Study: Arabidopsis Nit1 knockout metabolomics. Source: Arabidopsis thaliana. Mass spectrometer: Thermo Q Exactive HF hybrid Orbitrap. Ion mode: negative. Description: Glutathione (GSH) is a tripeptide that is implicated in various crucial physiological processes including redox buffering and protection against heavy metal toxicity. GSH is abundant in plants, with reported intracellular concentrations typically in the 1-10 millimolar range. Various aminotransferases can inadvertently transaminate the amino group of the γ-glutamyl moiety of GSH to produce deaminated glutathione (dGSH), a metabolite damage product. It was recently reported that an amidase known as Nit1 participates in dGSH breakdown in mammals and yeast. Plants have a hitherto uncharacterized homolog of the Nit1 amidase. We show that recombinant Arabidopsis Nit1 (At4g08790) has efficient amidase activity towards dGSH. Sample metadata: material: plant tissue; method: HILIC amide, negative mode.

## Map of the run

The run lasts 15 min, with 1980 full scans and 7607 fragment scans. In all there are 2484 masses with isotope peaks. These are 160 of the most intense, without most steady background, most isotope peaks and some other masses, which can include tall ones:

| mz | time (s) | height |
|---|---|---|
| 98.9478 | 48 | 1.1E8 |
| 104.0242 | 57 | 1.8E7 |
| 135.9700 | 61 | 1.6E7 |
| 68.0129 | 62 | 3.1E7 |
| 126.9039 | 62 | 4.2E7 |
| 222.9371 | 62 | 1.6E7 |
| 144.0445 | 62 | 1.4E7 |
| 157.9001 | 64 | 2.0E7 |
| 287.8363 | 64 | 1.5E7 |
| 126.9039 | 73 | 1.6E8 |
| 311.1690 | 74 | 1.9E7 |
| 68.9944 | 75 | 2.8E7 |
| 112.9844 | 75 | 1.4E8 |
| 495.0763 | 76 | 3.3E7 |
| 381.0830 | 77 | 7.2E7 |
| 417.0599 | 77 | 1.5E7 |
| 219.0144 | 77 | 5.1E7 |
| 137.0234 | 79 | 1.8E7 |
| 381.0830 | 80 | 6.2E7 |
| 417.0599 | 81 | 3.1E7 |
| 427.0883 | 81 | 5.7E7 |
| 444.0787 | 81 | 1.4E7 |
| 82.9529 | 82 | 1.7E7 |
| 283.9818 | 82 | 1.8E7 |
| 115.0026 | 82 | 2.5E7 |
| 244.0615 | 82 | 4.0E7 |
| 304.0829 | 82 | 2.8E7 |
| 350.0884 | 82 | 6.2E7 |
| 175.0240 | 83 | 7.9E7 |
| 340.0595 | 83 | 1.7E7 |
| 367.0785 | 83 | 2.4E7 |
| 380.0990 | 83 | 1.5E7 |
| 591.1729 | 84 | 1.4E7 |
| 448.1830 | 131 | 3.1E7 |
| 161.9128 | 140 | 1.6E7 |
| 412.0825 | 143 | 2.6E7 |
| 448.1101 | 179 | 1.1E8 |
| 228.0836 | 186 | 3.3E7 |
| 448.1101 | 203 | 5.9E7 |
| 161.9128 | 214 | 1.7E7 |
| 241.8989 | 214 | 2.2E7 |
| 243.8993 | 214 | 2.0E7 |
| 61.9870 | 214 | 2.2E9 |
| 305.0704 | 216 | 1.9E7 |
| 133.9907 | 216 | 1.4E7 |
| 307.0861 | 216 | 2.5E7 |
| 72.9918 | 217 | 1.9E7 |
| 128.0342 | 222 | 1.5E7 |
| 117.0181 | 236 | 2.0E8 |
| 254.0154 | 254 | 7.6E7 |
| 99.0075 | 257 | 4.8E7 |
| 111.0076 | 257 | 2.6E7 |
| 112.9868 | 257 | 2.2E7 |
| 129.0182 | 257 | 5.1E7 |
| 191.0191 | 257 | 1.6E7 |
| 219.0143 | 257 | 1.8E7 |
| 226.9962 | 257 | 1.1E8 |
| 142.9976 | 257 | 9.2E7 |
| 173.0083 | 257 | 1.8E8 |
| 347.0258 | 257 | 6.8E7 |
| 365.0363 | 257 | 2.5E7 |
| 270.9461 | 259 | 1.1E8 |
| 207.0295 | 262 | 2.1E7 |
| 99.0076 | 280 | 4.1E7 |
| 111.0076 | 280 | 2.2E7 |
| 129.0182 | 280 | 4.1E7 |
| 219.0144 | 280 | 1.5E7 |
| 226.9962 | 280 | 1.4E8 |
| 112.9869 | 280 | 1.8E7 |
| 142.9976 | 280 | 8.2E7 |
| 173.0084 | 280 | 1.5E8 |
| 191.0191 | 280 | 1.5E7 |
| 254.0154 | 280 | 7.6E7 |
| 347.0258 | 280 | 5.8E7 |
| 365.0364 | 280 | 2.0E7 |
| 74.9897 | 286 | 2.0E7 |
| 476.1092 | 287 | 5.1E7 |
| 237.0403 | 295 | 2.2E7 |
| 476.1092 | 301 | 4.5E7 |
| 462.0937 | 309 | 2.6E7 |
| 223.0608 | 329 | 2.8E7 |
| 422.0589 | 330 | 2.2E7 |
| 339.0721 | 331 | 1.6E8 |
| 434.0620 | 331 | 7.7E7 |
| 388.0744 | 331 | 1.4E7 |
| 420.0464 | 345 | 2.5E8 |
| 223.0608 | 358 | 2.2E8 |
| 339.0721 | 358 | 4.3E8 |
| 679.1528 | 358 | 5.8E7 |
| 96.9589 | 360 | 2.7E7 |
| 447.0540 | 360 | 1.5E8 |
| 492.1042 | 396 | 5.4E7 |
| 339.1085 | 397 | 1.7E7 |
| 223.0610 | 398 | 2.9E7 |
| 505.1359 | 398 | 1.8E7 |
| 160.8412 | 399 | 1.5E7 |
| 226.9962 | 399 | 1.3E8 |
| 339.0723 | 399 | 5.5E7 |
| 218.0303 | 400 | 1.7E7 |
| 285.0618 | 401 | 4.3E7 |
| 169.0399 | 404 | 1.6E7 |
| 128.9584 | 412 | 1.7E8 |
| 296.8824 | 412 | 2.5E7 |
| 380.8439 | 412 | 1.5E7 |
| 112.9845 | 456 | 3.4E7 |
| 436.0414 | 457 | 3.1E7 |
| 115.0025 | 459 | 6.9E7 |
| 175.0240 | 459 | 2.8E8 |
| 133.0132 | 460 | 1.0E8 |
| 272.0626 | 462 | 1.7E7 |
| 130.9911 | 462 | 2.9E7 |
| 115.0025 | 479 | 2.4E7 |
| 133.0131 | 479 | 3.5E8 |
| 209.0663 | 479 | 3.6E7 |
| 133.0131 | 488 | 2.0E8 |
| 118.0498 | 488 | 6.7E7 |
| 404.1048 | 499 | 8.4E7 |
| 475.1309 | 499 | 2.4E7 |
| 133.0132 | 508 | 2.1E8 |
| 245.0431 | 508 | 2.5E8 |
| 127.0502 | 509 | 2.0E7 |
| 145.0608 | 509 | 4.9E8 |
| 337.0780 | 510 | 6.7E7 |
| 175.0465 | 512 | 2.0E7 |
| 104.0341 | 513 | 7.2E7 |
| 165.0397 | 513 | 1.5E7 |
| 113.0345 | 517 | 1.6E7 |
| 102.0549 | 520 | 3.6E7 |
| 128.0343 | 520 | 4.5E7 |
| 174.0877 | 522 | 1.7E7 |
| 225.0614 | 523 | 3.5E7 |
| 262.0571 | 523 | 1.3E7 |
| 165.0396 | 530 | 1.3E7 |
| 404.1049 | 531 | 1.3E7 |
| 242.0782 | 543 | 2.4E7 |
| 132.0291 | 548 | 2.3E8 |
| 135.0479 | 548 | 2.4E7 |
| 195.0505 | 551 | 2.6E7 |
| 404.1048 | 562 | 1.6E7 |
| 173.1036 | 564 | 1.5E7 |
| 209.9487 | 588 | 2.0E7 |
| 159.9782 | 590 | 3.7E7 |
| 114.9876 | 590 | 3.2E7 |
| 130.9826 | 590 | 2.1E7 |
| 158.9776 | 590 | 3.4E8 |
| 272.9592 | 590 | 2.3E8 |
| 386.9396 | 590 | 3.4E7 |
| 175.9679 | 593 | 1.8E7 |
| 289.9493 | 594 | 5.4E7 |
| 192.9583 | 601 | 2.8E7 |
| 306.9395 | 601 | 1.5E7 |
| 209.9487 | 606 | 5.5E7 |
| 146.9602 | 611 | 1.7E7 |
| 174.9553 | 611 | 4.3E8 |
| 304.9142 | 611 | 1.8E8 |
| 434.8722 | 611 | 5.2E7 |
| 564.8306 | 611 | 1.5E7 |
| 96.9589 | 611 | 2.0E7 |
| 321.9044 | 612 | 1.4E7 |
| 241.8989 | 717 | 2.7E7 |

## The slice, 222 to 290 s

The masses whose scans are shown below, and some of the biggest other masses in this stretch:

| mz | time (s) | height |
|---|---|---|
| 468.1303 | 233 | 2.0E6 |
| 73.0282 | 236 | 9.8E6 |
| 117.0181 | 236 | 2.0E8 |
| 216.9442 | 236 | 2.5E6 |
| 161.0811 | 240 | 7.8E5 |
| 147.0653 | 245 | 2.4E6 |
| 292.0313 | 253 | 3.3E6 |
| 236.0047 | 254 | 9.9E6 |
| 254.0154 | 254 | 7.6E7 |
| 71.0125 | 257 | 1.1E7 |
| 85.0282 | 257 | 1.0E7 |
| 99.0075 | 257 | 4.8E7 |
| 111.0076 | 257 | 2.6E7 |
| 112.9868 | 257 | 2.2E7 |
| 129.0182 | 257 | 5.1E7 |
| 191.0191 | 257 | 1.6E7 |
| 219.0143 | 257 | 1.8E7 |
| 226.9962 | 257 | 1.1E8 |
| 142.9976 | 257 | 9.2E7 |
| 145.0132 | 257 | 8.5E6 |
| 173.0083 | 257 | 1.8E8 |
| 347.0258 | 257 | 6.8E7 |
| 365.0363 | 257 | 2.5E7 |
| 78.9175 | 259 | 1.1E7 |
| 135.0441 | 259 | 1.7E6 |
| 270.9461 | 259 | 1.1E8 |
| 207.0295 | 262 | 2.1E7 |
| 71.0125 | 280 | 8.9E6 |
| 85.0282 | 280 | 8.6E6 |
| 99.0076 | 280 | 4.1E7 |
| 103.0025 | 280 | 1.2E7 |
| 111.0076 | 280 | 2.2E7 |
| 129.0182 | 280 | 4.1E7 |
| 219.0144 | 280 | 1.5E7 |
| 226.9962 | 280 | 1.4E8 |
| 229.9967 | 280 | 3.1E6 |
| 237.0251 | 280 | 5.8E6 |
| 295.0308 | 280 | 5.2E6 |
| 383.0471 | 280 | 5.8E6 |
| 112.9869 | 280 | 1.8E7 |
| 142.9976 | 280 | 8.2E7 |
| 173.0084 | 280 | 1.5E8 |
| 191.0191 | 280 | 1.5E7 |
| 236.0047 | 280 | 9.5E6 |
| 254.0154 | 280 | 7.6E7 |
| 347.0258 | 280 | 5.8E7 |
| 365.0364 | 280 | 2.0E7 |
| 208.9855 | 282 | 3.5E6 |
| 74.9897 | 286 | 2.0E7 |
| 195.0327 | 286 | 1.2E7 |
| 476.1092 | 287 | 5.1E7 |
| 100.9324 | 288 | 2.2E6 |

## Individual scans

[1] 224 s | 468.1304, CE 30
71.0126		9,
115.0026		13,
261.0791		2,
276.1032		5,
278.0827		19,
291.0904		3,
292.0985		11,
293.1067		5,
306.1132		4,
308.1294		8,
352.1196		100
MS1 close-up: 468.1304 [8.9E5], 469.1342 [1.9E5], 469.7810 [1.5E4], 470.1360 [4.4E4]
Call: Tentative formulas, best first: C21H26NO9S-, score 0.23.

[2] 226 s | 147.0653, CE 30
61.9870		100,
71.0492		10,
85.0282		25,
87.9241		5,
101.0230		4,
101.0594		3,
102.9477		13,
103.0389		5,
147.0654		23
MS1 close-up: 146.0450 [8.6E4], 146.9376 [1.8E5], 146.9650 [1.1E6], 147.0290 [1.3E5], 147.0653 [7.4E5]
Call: Ion formula C6H11O4-; adduct and structure open. Some main peaks are unassigned, so the spectrum may be mixed. The spectrum may be mixed.

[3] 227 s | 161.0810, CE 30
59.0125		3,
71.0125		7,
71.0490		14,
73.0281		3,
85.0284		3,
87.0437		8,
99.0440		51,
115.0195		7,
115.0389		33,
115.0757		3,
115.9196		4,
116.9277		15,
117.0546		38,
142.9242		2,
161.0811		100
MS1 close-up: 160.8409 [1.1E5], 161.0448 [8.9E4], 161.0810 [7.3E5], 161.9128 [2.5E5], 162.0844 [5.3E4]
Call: Ion formula C7H13O4-; adduct and structure open.
Chance of each structure for C7H14O4 [M-H]-:
  Mycarose, CC(O)C(O)C(C)(O)CC=O (6%)
  Trachelanthic acid, CC(C)C(O)(C(=O)O)C(C)O (5%)
  something else (89%)
Annotated peaks:
  161.0811: C7H13O4- precursor
  117.0546: C5H9O3-
  115.0757: C6H11O2-
  115.0389: C5H7O3-
  99.0440: C5H7O2-
  87.0437: C4H7O2-
  85.0284: C4H5O2-
  73.0281: C3H5O2-
  71.0490: C4H7O-
  71.0125: C3H3O2-
  59.0125: C2H3O2-

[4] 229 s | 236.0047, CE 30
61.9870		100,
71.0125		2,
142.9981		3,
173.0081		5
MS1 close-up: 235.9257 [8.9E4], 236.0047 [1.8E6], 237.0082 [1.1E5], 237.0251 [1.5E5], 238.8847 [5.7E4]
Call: Tentative formulas, best first: C6H6NO9-, score 0.70; C7H10NO4S2-, score 0.30.

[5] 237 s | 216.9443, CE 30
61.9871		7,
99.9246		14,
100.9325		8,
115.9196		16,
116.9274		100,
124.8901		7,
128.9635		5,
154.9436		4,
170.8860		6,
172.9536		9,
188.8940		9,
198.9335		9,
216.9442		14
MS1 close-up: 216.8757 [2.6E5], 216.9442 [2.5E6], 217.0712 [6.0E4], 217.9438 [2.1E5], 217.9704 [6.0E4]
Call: Likely inorganic or metal-containing ion.

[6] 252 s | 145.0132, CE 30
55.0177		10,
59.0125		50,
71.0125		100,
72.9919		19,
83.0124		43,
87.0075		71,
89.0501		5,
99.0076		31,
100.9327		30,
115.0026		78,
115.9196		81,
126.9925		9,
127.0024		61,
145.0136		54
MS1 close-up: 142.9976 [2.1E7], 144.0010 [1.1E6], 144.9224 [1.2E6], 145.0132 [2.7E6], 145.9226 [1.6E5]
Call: Tentative composition C5H5O5-.
Annotated peaks:
  145.0136: C5H5O5- precursor
  127.0024: C5H3O4-
  115.0026: C4H3O4-
  99.0076: C4H3O3-
  87.0075: C3H3O3-
  83.0124: C4H3O2-
  72.9919: C2HO3-
  71.0125: C3H3O2-
  59.0125: C2H3O2-
  55.0177: C3H3O-

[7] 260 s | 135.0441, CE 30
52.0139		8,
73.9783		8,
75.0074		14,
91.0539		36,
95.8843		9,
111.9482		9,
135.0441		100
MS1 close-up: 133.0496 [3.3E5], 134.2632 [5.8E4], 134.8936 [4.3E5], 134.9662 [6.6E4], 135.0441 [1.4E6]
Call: Tentative composition C8H7O2-. May be an in-source fragment.

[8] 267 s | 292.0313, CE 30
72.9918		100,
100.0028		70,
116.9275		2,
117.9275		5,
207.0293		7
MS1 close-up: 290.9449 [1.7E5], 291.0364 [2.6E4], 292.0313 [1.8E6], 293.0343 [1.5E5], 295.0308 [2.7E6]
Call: Level 4: C9H11NO10 | [M-H]-.
Annotated peaks:
  100.0028: C3H2NO3-
  72.9918: C2HO3-

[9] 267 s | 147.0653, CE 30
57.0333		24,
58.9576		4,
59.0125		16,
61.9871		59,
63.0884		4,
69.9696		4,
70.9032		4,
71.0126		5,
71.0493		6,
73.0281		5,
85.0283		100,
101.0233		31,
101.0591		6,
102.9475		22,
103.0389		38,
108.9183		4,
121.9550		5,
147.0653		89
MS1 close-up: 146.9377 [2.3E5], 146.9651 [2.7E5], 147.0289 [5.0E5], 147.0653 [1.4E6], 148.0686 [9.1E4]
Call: Ion formula C6H11O4-; adduct and structure open.
Annotated peaks:
  147.0653: C6H11O4- precursor
  103.0389: C4H7O3-
  101.0591: C5H9O2-
  101.0233: C4H5O3-
  85.0283: C4H5O2-
  73.0281: C3H5O2-
  71.0493: C4H7O-
  71.0126: C3H3O2-
  59.0125: C2H3O2-
  57.0333: C3H5O-

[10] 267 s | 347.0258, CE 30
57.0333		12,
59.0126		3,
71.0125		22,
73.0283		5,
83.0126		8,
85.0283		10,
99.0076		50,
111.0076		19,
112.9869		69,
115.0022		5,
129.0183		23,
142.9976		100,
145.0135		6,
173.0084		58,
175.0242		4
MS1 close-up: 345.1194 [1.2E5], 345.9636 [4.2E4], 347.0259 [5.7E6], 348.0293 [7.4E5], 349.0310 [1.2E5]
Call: Ion formula C12H11O12-; adduct and structure open.
Annotated peaks:
  175.0242: C6H7O6-
  173.0084: C6H5O6-
  145.0135: C5H5O5-
  142.9976: C5H3O5-
  129.0183: C5H5O4-
  115.0022: C4H3O4-
  112.9869: C4HO4-
  111.0076: C5H3O3-
  99.0076: C4H3O3-
  85.0283: C4H5O2-
  83.0126: C4H3O2-
  73.0283: C3H5O2-
  71.0125: C3H3O2-
  57.0333: C3H5O-

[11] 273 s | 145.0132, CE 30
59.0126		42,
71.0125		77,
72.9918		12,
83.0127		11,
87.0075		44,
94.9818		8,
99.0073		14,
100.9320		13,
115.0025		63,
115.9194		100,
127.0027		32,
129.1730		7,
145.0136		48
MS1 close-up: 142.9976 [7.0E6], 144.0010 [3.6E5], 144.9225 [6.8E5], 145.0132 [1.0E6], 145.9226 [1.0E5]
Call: Tentative composition C5H5O5-.
Annotated peaks:
  145.0136: C5H5O5- precursor
  127.0027: C5H3O4-
  115.0025: C4H3O4-
  99.0073: C4H3O3-
  87.0075: C3H3O3-
  83.0127: C4H3O2-
  72.9918: C2HO3-
  71.0125: C3H3O2-
  59.0126: C2H3O2-

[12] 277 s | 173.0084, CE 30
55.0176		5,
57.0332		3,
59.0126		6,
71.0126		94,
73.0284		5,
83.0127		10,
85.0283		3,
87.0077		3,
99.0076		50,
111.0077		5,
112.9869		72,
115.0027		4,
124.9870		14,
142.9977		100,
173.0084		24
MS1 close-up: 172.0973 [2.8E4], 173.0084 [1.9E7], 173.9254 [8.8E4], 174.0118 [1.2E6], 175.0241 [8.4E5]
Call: [M-H]-, C6H6O6, O=C1OC(C(O)CO)C(=O)C1=O, Dehydroascorbic acid [level 2]. Compound class: Organoheterocyclic compounds / Lactones.
Annotated peaks:
  173.0084: C6H5O6- precursor
  142.9977: C5H3O5-
  115.0027: C4H3O4-
  112.9869: C4HO4- (*C1OC(=O)C(=O)C1=O)
  111.0077: C5H3O3-
  99.0076: C4H3O3-
  87.0077: C3H3O3-
  85.0283: C4H5O2-
  83.0127: C4H3O2-
  73.0284: C3H5O2-
  71.0126: C3H3O2-
  59.0126: C2H3O2- acetate or sugar cross-ring ion
  57.0332: C3H5O-
  55.0176: C3H3O-

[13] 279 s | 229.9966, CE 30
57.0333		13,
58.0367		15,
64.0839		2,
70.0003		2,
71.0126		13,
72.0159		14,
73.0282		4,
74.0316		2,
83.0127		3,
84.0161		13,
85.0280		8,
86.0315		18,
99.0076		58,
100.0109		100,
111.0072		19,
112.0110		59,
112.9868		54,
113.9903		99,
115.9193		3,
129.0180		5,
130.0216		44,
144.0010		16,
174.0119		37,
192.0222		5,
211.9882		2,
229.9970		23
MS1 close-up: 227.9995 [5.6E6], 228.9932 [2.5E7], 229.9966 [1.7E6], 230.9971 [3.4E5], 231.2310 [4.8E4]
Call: No annotation.

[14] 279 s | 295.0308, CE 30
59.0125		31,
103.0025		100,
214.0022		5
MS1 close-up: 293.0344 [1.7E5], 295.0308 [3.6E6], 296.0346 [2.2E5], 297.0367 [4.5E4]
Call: Tentative composition C9H11O11-.
Chance of each structure for C9H12O11 [M-H]-:
  O=COC1OC(OC(C(=O)O)C(=O)O)C(O)C(O)C1O (7%)
  O=C1OC(O)(CO)C(=O)OC(O)(CO)C(=O)OC1CO (7%)
  something else (86%)
Annotated peaks:
  103.0025: C3H3O4-
  59.0125: C2H3O2-

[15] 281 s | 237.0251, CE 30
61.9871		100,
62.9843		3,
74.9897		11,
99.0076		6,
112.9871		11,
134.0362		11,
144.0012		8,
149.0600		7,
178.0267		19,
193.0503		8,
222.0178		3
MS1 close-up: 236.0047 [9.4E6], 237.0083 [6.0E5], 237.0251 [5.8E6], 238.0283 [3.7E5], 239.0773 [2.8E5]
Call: Ion formula C7H9O9-; adduct and structure open. This ion alone may not settle the call. Some main peaks are unassigned, so the spectrum may be mixed.

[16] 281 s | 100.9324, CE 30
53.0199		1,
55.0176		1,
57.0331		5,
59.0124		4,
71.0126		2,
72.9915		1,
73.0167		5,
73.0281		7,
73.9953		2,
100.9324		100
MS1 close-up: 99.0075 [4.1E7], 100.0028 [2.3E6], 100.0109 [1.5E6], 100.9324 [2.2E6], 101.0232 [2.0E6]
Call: No confident match or formula.

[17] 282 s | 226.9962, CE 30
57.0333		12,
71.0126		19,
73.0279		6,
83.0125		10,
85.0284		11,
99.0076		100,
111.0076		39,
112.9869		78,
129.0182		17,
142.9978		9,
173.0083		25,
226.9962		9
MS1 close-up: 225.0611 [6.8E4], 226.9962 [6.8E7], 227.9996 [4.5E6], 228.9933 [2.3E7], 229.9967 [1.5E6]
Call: Elutes with scan 15, and together they fit one molecule, C6H8O7, as [M+HCOO]- there and [M+Cl]- here. The ion is then C6H8ClO7-.
Chance of each structure:
  O=C1OC(C(O)CO)C2(O)OC12O as [M+Cl]- (8%)
  5-[(1S)-1,2-dihydroxyethyl]-4-hydroperoxyoxolane-2,3-dione, O=C1OC(C(O)CO)C(OO)C1=O as [M+Cl]- (7%)
  5-[(1S)-1,2-dihydroxyethyl]-3,3-dihydroxyoxolane-2,4-dione, O=C1OC(C(O)CO)C(=O)C1(O)O as [M+Cl]- (6%)
  O=C(O)C(O)C(O)C(Cl)C(O)C(=O)O as [M-H]- (in silico) (4%)
  something else (75%)
Annotated peaks:
  226.9962: C6H8ClO7- precursor
  173.0083: C6H5O6-
  142.9978: C5H3O5-
  129.0182: C5H5O4-
  112.9869: C4HO4-
  111.0076: C5H3O3-
  99.0076: C4H3O3-
  85.0284: C4H5O2-
  83.0125: C4H3O2-
  73.0279: C3H5O2-
  71.0126: C3H3O2-
  57.0333: C3H5O-

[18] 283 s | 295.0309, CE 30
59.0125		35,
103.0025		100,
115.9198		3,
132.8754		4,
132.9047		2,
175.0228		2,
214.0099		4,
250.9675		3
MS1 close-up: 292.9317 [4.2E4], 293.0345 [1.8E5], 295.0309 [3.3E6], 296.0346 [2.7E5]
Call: Tentative composition C9H11O11-. This scan alone may not settle the call.
Annotated peaks:
  103.0025: C3H3O4-
  59.0125: C2H3O2-

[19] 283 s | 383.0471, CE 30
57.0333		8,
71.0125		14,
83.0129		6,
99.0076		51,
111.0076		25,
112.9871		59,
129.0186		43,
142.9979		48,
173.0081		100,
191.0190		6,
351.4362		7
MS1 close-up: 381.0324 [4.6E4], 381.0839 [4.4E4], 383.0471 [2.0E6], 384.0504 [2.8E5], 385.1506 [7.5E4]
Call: Tentative composition C12H15O14-.
Chance of each structure for C6H8O7 [2M-H]-:
  5-[(1S)-1,2-dihydroxyethyl]-3,4,5-trihydroxyfuran-2-one, O=C1OC(O)(C(O)CO)C(O)=C1O (19%)
  5-[(1S)-1,2-dihydroxyethyl]-3,3-dihydroxyoxolane-2,4-dione, O=C1OC(C(O)CO)C(=O)C1(O)O (15%)
  1-(hydroxymethyl)ethane-1,1,2-tricarboxylic acid, O=C(O)CC(CO)(C(=O)O)C(=O)O (5%)
  something else (61%)
Annotated peaks:
  191.0190: C6H7O7-
  173.0081: C6H5O6-
  142.9979: C5H3O5-
  129.0186: C5H5O4-
  112.9871: C4HO4-
  111.0076: C5H3O3-
  99.0076: C4H3O3-
  83.0129: C4H3O2-
  71.0125: C3H3O2-
  57.0333: C3H5O-

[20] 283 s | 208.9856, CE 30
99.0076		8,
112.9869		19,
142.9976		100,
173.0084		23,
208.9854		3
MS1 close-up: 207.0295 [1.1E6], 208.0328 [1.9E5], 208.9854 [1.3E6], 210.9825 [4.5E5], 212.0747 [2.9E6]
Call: Appears at about the same time as scan 12, and the two masses fit one molecule, C6H6O6, as [M-H]- there and [M+Cl]- here. [M+Cl]- of C6H6O6; best candidate, uncertain: Dehydroascorbic acid, O=C1OC(C(O)CO)C(=O)C1=O.
Chance of each structure for C6H6O6 [M+Cl]-:
  Dehydroascorbic acid, O=C1OC(C(O)CO)C(=O)C1=O (53%)
  something else (47%)
Annotated peaks:
  208.9854: C6H6ClO6- precursor
  173.0084: C6H5O6-
  142.9976: C5H3O5-
  112.9869: C4HO4-
  99.0076: C4H3O3-

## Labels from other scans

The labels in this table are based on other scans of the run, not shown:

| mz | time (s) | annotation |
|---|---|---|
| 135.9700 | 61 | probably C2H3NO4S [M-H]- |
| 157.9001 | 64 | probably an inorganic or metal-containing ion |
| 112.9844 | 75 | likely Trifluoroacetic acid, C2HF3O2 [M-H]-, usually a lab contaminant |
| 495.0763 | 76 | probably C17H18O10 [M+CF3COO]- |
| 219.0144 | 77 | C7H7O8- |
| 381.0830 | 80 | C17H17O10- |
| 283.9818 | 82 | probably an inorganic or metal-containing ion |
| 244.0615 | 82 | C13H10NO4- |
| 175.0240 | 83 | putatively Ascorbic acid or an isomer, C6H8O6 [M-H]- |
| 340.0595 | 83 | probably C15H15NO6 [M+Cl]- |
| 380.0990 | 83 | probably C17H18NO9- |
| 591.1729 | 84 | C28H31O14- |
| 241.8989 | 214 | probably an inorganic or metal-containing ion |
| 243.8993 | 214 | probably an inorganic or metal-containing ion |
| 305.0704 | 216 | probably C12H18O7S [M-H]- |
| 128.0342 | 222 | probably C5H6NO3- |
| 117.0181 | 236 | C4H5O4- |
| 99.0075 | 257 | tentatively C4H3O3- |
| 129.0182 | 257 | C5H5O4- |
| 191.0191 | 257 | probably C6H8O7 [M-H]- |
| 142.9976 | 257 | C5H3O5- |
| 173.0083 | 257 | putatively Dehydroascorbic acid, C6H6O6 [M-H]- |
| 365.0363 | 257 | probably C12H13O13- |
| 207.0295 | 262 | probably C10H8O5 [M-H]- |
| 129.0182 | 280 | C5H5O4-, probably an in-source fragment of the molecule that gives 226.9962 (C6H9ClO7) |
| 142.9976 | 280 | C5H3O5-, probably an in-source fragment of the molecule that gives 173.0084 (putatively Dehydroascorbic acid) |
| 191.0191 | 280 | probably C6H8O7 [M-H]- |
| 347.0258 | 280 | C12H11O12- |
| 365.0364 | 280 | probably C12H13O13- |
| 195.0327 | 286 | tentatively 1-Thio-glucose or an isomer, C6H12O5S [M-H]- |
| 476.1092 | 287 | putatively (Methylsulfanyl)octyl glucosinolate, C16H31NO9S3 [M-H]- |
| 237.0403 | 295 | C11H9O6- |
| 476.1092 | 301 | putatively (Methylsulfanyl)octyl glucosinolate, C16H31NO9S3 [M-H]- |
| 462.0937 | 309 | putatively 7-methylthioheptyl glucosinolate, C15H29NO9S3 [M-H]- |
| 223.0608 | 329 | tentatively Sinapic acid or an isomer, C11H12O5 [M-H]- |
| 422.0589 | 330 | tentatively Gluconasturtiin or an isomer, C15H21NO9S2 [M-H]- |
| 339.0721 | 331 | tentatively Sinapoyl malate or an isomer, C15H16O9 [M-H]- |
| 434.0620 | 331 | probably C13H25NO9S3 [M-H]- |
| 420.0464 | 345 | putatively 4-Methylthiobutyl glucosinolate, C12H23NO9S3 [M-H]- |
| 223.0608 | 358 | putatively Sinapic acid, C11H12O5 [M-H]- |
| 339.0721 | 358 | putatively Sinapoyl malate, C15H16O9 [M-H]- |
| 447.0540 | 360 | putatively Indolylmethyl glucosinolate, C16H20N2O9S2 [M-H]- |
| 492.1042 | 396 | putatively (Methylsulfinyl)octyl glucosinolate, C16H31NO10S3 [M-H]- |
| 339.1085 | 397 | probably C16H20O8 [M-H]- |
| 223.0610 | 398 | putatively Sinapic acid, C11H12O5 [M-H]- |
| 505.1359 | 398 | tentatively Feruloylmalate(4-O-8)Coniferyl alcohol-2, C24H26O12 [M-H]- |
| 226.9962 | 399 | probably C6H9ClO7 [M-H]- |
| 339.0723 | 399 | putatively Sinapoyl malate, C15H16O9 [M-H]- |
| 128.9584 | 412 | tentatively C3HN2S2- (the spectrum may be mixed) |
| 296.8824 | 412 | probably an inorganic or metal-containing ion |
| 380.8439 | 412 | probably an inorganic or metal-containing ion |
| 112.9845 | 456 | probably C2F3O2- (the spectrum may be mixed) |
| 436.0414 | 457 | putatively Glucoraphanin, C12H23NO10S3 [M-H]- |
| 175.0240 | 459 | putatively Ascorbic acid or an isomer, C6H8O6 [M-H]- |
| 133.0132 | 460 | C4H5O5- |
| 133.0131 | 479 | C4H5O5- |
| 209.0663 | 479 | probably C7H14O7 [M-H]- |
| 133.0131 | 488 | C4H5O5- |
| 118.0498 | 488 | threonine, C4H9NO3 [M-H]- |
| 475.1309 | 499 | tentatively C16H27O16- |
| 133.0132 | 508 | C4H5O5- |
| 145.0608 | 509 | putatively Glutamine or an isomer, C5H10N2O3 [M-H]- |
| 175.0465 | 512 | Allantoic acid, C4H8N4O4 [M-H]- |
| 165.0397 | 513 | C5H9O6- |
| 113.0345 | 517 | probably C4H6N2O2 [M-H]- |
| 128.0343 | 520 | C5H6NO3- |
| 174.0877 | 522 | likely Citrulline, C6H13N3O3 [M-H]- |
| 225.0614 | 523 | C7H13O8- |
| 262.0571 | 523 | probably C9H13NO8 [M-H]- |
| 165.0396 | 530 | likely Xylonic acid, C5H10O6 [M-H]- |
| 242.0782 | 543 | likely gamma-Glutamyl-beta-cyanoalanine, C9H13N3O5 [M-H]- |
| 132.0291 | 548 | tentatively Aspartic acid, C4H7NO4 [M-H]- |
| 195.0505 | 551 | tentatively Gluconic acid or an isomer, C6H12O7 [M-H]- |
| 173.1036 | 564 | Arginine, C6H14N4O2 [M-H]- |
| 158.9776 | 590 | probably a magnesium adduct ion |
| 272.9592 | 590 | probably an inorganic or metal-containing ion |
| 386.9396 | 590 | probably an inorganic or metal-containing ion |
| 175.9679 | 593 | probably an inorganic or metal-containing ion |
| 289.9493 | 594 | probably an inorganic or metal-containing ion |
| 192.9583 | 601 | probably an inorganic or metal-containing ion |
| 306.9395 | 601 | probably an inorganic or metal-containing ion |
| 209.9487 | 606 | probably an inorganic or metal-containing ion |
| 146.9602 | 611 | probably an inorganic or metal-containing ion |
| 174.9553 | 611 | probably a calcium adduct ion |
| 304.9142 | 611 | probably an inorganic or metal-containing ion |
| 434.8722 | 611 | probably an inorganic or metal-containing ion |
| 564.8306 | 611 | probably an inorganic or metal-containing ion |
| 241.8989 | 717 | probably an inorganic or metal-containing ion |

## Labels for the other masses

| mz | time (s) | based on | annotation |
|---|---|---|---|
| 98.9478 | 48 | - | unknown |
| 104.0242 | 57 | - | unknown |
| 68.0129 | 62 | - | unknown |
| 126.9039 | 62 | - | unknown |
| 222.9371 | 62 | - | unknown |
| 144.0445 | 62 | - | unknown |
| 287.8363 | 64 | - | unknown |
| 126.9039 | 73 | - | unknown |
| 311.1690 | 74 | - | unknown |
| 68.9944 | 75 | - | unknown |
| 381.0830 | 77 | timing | probably [M-H]- of the molecule that gives 495.0763 (C17H18O10) |
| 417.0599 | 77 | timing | probably [M+Cl]- of the molecule that gives 495.0763 (C17H18O10) |
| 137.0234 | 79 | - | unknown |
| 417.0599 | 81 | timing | probably [M+Cl]- of the molecule that gives 381.0830 (C17H18O10) |
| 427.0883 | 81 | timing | probably [M+HCOO]- of the molecule that gives 381.0830 (C17H18O10) |
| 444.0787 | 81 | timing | probably [M+NO3]- of the molecule that gives 381.0830 (C17H18O10) |
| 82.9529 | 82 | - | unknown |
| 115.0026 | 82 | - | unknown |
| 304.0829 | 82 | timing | probably [M-H]- of the molecule that gives 340.0595 (C15H15NO6) |
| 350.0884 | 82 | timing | probably [M+HCOO]- of the molecule that gives 340.0595 (C15H15NO6) |
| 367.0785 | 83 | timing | probably [M+NO3]- of the molecule that gives 340.0595 (C15H15NO6) |
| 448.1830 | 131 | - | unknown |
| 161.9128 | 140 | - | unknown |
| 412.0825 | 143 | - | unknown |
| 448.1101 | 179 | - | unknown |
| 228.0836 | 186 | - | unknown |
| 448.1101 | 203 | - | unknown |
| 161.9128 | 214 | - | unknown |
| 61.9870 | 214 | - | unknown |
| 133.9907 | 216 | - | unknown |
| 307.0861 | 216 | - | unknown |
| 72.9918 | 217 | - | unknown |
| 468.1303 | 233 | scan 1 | unknown |
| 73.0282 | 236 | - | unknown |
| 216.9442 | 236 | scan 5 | probably an inorganic or metal-containing ion |
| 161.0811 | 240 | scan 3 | C7H13O4- |
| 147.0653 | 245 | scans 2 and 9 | probably C6H11O4- (the spectrum may be mixed) |
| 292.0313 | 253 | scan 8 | probably C9H11NO10 [M-H]- |
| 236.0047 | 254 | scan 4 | unknown |
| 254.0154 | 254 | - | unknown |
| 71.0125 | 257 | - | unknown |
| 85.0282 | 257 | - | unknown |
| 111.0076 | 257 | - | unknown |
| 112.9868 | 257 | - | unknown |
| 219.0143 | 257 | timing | probably [M+HCOO]- of the molecule that gives 173.0083 (putatively Dehydroascorbic acid) |
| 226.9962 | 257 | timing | probably [M+Cl]- of the molecule that gives 191.0191 (C6H8O7) |
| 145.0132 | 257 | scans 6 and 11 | tentatively C5H5O5- |
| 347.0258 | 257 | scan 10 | C12H11O12- |
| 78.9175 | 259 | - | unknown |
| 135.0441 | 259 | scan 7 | tentatively C8H7O2- |
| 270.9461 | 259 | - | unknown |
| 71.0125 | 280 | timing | probably an in-source fragment of the molecule that gives 173.0084 (putatively Dehydroascorbic acid) |
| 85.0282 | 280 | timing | probably an in-source fragment of the molecule that gives 226.9962 (C6H9ClO7) |
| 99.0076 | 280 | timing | probably an in-source fragment of the molecule that gives 173.0084 (putatively Dehydroascorbic acid) |
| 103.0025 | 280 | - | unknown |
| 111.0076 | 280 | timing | probably an in-source fragment of the molecule that gives 226.9962 (C6H9ClO7) |
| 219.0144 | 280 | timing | probably [M+HCOO]- of the molecule that gives 173.0084 (putatively Dehydroascorbic acid) |
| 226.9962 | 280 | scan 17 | probably C6H9ClO7 [M-H]- |
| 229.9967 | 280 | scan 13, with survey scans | probably an isotope peak of 226.9962 |
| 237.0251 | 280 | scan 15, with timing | probably [M+HCOO]- of the molecule that gives 191.0191 (C6H8O7) |
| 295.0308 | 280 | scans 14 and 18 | tentatively C9H11O11- |
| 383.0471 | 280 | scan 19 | tentatively C12H15O14- |
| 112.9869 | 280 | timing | probably an in-source fragment of the molecule that gives 173.0084 (putatively Dehydroascorbic acid) |
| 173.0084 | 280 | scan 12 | putatively Dehydroascorbic acid, C6H6O6 [M-H]- |
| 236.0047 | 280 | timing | probably [M+NO3]- of the molecule that gives 173.0084 (putatively Dehydroascorbic acid) |
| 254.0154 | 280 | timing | probably [M+NO3]- of the molecule that gives 191.0191 (C6H8O7) |
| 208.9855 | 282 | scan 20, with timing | probably [M+Cl]- of the molecule that gives 173.0084 (putatively Dehydroascorbic acid) |
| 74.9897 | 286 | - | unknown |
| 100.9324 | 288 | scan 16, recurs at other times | unknown (perhaps background, or a peak's tail) |
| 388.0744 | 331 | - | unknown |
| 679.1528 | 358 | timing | probably [2M-H]- of the molecule that gives 339.0721 (putatively Sinapoyl malate) |
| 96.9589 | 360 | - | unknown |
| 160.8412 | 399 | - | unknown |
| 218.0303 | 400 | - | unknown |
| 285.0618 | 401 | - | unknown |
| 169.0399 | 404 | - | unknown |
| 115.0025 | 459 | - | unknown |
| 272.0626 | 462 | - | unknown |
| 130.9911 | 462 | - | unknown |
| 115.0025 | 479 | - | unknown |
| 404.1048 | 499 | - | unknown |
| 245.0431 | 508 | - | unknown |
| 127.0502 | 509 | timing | probably [M-H-H2O]- of the molecule that gives 145.0608 (putatively Glutamine or an isomer) |
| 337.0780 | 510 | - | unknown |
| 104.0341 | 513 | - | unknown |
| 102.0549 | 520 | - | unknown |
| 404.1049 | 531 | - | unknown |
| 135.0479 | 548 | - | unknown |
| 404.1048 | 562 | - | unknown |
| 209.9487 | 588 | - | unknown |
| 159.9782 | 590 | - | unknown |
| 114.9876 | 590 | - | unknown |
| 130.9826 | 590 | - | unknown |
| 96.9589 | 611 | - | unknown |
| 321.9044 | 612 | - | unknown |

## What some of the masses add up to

- At 76 s, 3 masses probably come from one molecule, C17H18O10: 495.0763 [M+CF3COO]-, 381.0830 [M-H]- and 417.0599 [M+Cl]-.
- At 80 s, 4 masses probably come from one molecule, C17H18O10: 381.0830 [M-H]-, 427.0883 [M+HCOO]-, 417.0599 [M+Cl]- and 444.0787 [M+NO3]-.
- At 83 s, 4 masses probably come from one molecule, C15H15NO6: 340.0595 [M+Cl]-, 304.0829 [M-H]-, 350.0884 [M+HCOO]- and 367.0785 [M+NO3]-.
- At 257 s, 2 masses probably come from one molecule, C6H8O7: 191.0191 [M-H]- and 226.9962 [M+Cl]-.
- At 257 s, 2 masses probably come from one molecule, putatively Dehydroascorbic acid (C6H6O6): 173.0083 [M-H]- and 219.0143 [M+HCOO]-.
- At 280 s, 4 masses probably come from one molecule, C6H9ClO7: 226.9962 [M-H]-, 85.0282 fragment, 111.0076 fragment and 129.0182 fragment.
- At 280 s, 8 masses probably come from one molecule, putatively Dehydroascorbic acid (C6H6O6): 173.0084 [M-H]-, 219.0144 [M+HCOO]-, 208.9855 [M+Cl]-, 236.0047 [M+NO3]-, 71.0125 fragment, 99.0076 fragment, 112.9869 fragment and 142.9976 fragment.
- At 280 s, 3 masses probably come from one molecule, C6H8O7: 191.0191 [M-H]-, 237.0251 [M+HCOO]- and 254.0154 [M+NO3]-.
- At 358 s, 2 masses probably come from one molecule, putatively Sinapoyl malate (C15H16O9): 339.0721 [M-H]- and 679.1528 [2M-H]-.
- At 509 s, 2 masses probably come from one molecule, putatively Glutamine or an isomer (C5H10N2O3): 145.0608 [M-H]- and 127.0502 [M-H-H2O]-.